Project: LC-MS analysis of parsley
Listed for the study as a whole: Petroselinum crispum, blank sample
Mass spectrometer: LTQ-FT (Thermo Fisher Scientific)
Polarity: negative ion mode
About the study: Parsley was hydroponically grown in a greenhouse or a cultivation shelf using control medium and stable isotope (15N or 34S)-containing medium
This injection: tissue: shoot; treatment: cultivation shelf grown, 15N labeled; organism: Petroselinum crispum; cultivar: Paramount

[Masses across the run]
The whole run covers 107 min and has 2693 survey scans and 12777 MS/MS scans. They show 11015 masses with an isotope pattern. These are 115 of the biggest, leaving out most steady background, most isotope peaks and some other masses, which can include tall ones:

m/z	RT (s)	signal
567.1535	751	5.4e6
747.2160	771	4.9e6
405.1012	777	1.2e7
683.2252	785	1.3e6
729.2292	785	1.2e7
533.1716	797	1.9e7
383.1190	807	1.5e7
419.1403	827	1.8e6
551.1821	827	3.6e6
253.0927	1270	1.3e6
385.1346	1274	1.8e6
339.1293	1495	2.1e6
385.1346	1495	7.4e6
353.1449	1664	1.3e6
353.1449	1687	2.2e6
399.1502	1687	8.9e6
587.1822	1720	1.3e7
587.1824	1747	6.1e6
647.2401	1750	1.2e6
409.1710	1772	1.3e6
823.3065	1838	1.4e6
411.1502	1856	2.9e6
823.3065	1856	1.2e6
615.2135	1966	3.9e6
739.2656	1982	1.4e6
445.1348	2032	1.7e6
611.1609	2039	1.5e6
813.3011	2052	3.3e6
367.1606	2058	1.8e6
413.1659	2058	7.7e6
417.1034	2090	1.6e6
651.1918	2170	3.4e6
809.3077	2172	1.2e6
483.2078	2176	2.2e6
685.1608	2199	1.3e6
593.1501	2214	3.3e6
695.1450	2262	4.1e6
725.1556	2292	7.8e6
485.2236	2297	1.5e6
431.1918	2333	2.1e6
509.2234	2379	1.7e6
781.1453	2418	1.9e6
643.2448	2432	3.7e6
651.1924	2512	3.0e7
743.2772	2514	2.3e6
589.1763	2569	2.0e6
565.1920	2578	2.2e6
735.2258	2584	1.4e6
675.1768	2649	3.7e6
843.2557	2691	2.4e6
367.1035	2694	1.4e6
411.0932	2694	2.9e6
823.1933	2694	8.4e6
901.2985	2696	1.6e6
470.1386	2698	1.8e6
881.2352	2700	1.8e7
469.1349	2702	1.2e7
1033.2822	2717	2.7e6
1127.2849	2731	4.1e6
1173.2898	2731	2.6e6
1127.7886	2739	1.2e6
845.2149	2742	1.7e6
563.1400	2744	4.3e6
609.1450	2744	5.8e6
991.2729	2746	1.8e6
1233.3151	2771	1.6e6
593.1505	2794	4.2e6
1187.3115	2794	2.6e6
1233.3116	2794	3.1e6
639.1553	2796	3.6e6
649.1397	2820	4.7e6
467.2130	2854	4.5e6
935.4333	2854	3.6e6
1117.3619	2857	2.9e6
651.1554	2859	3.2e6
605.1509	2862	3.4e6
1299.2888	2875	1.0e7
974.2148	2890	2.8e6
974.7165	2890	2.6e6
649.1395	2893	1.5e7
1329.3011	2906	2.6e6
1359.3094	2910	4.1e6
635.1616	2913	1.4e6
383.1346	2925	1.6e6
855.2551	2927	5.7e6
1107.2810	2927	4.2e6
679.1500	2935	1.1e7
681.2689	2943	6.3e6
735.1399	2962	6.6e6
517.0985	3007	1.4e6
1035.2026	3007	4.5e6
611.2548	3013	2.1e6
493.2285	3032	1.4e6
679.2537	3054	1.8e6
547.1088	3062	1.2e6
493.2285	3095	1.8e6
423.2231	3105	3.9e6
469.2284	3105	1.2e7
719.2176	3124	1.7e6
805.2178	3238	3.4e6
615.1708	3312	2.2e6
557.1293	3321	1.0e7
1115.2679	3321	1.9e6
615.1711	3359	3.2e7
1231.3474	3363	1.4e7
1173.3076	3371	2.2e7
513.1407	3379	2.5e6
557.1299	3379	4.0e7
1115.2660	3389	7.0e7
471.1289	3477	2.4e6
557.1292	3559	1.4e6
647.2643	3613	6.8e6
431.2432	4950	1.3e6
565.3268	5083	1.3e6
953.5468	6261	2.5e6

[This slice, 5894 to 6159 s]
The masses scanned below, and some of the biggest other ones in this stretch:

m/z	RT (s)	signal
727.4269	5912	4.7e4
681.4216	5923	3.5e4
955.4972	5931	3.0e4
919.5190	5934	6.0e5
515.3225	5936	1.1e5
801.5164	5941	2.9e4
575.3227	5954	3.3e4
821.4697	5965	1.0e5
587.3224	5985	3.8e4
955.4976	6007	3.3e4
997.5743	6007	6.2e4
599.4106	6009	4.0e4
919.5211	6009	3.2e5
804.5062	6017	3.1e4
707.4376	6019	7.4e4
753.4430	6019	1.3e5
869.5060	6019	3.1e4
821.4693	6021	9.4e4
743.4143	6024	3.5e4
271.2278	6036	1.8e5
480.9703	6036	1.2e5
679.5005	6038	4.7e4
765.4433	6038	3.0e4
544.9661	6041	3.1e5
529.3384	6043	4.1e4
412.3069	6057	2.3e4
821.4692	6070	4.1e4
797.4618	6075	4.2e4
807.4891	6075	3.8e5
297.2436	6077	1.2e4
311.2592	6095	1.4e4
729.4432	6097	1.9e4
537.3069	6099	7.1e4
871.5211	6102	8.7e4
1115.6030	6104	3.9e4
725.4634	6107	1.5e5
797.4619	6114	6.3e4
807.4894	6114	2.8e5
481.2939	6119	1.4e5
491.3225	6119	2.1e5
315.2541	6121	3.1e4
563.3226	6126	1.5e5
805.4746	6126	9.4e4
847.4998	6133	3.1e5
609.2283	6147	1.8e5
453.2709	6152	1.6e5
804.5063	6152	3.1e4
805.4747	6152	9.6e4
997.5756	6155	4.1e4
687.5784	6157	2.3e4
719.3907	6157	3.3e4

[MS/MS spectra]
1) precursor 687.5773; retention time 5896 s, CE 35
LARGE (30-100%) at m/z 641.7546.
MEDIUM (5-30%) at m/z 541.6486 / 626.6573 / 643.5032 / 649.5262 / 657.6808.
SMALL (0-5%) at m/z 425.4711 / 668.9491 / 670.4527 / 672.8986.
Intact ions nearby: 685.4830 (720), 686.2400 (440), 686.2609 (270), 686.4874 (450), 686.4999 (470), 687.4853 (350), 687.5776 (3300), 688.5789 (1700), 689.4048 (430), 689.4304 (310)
Tentative composition C40H79O8-. Much of the strong signal is not assigned to this ion.

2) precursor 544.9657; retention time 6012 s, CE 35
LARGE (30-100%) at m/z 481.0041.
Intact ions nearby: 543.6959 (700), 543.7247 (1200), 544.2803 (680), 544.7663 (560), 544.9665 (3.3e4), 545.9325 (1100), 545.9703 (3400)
Reads as inorganic or metal-containing ion. This scan alone may not settle the call.

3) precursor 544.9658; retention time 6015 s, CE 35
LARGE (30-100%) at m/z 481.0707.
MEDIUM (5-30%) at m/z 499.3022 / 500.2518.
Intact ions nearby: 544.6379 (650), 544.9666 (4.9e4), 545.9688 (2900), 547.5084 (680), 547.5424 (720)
Reads as inorganic or metal-containing ion. This scan alone may not settle the call.

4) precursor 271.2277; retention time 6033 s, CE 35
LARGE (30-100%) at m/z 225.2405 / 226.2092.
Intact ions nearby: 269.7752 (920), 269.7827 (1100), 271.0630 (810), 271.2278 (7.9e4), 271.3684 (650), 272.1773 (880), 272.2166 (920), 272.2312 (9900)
Tentative composition C16H31O3-. Much of the strong signal is not assigned to this ion.

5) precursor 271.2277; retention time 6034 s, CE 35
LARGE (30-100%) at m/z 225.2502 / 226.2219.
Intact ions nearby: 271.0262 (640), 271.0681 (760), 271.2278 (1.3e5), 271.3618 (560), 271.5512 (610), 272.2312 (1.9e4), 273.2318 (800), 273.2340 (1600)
Tentative composition C16H31O3-. Much of the strong signal is not assigned to this ion.

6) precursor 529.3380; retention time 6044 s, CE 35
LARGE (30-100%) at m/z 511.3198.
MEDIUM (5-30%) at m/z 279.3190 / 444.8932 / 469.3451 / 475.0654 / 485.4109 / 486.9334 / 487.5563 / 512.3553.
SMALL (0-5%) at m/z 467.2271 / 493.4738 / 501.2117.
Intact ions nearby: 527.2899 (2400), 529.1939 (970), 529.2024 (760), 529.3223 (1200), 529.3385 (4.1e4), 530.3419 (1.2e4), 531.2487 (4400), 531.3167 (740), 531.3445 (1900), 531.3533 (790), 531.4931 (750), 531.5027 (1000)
Tentative composition C28H49O9-.

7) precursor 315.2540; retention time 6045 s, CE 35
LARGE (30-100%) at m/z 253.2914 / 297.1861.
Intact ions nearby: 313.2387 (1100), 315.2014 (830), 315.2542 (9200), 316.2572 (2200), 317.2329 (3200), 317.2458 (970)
Tentative composition C18H35O4-. Much of the strong signal is not assigned to this ion.

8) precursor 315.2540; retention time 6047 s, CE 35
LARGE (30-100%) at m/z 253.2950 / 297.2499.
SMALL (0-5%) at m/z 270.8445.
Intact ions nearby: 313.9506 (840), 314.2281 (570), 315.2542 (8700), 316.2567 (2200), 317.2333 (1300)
C18H35O4-; most likely C18H36O4 as [M-H]-. No structure assigned. Much of the strong signal is not assigned to this ion.

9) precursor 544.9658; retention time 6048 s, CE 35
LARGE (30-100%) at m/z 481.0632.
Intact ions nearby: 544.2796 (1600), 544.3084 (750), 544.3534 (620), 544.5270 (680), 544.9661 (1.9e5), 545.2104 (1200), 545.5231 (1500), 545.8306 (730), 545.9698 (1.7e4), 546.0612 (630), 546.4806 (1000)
Reads as inorganic or metal-containing ion. This scan alone may not settle the call.

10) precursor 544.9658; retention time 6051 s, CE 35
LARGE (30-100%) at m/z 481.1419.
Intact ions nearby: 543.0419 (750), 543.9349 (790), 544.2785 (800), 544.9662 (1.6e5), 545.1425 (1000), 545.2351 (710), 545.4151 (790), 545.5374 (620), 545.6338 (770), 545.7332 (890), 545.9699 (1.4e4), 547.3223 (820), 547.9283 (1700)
Reads as inorganic or metal-containing ion. This scan alone may not settle the call.

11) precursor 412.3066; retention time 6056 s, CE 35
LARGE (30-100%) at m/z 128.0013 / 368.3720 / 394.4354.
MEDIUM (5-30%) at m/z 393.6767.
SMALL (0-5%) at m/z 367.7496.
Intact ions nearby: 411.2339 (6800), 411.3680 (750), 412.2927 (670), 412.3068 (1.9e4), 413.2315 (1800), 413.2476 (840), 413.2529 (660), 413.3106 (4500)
Tentative composition C23H42NO5-. This scan alone may not settle the call. Much of the strong signal is not assigned to this ion.

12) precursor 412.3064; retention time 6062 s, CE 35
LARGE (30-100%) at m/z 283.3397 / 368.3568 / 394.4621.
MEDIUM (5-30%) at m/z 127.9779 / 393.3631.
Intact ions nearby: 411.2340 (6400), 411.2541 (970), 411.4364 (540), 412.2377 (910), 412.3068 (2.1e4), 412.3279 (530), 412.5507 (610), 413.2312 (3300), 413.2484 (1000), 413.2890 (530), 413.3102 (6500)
Tentative composition C23H42NO5-. This scan alone may not settle the call. Much of the strong signal is not assigned to this ion.

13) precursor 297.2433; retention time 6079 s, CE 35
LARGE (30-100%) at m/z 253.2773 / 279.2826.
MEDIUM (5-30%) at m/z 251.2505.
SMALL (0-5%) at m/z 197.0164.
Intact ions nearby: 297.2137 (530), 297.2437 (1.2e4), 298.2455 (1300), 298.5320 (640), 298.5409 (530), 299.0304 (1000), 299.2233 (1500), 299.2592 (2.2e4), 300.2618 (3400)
Tentative composition C18H33O3-. Much of the strong signal is not assigned to this ion.

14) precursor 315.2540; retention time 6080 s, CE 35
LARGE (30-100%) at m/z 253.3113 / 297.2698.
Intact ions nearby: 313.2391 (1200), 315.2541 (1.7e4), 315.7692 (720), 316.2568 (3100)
Tentative composition C18H35O4-. Much of the strong signal is not assigned to this ion.

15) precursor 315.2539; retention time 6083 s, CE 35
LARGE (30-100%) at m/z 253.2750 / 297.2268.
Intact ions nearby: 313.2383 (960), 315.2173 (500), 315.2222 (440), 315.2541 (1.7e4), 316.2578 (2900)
Tentative composition C18H35O4-. Much of the strong signal is not assigned to this ion.

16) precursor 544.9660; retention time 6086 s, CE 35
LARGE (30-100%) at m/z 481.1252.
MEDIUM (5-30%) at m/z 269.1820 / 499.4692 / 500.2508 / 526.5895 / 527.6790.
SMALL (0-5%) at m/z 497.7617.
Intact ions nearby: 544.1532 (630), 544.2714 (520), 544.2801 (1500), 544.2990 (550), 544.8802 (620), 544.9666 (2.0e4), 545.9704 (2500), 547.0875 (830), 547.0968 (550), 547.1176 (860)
Reads as inorganic or metal-containing ion. This scan alone may not settle the call.

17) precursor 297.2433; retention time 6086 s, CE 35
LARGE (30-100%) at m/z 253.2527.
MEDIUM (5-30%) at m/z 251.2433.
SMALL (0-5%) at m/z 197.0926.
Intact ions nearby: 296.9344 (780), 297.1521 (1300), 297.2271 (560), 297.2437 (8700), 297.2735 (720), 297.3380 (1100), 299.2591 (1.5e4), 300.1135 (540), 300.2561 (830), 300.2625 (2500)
C18H33O3-; most likely C18H34O3 as [M-H]-. No structure assigned.
Ranked candidates for C18H34O3 [M-H]-: 2-Oxooctadecanoic acid, CCCCCCCCCCCCCCCCC(=O)C(=O)O 9% | 3-oxooctadecanoic acid, CCCCCCCCCCCCCCCC(=O)CC(=O)O 5% | 4-Oxooctadecanoic acid, CCCCCCCCCCCCCCC(=O)CCC(=O)O 5% | not listed 81%
Annotated peaks: m/z 253.2527 C17H33O- (CO2 lost)

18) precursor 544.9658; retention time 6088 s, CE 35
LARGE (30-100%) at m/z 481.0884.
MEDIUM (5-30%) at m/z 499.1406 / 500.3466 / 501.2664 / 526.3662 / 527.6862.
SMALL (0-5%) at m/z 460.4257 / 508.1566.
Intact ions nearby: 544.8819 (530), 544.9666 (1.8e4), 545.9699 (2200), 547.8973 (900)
Reads as inorganic or metal-containing ion. This scan alone may not settle the call.

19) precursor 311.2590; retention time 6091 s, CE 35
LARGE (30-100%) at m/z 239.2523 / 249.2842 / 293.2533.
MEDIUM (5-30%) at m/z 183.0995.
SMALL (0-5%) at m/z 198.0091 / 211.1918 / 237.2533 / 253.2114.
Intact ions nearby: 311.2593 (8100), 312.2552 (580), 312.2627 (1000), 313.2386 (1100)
The ion is C19H35O3-. This scan alone may not settle the call. Much of the strong signal is not assigned to this ion.

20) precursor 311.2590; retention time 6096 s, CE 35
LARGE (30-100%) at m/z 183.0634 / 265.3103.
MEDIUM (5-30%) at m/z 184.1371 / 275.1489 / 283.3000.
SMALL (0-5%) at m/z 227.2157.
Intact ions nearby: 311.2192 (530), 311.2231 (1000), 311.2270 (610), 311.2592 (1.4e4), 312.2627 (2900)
Tentative composition C19H35O3-. Much of the strong signal is not assigned to this ion.

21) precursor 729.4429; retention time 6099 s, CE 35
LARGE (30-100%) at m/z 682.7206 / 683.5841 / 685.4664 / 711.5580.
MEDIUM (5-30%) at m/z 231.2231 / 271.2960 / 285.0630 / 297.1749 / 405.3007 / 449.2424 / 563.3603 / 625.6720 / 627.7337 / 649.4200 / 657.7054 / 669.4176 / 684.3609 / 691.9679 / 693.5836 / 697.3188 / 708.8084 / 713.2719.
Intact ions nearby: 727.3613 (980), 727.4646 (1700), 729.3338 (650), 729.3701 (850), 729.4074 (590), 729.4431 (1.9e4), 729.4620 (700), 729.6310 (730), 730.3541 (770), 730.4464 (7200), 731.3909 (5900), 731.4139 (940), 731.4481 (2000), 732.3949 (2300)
Tentative composition C38H65O13-. Much of the strong signal is not assigned to this ion.

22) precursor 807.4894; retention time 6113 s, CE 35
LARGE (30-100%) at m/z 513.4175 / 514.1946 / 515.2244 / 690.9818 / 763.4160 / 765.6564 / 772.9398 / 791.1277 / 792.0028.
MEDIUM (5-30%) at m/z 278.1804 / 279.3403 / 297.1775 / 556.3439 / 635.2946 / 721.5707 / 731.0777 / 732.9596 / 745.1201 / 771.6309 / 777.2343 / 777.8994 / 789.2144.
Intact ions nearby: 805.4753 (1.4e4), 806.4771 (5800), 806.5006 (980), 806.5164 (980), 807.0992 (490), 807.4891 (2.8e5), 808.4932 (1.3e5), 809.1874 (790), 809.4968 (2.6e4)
Tentative composition C44H71O13-. Much of the strong signal is not assigned to this ion.

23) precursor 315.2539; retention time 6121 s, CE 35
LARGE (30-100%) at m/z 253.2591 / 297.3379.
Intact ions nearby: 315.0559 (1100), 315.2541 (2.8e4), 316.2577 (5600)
Tentative composition C18H35O4-. Much of the strong signal is not assigned to this ion.

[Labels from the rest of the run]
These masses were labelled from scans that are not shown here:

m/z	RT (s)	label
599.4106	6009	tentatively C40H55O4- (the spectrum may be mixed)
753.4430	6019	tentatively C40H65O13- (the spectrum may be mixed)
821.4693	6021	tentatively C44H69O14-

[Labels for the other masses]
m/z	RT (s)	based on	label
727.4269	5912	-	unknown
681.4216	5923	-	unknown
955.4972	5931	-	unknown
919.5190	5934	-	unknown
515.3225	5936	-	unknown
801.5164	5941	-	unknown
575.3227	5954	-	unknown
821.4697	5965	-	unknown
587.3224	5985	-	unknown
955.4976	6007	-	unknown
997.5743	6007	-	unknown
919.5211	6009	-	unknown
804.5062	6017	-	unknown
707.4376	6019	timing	probably [M-H]- of the molecule that gives 753.4430 (tentatively C39H64O11)
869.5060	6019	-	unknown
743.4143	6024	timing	probably [M+Cl]- of the molecule that gives 753.4430 (tentatively C39H64O11)
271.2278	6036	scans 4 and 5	tentatively C16H31O3- (the spectrum may be mixed)
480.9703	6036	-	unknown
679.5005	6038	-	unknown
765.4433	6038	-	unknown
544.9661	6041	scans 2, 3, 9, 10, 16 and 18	probably an inorganic or metal-containing ion
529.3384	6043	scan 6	tentatively C28H49O9-
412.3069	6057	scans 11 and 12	tentatively C23H42NO5- (the spectrum may be mixed)
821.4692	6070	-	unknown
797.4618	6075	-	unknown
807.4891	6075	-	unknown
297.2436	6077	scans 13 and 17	probably C18H34O3 [M-H]-
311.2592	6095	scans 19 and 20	probably C19H35O3- (the spectrum may be mixed)
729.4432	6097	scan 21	tentatively C38H65O13- (the spectrum may be mixed)
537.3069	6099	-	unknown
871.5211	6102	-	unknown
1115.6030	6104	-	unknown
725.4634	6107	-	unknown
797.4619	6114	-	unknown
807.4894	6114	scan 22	tentatively C44H71O13- (the spectrum may be mixed)
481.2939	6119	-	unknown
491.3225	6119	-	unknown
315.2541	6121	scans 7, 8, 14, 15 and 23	probably C18H36O4 [M-H]- (the spectrum may be mixed)
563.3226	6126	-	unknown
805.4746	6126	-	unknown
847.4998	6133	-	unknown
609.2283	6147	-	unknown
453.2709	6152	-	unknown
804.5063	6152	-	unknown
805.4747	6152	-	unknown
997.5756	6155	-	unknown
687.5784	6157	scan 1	tentatively C40H79O8- (the spectrum may be mixed)
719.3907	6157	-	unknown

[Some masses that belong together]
- At 6019 s, 3 masses probably come from one molecule, C39H64O11: 753.4430 [M+HCOO]-, 707.4376 [M-H]- and 743.4143 [M+Cl]-.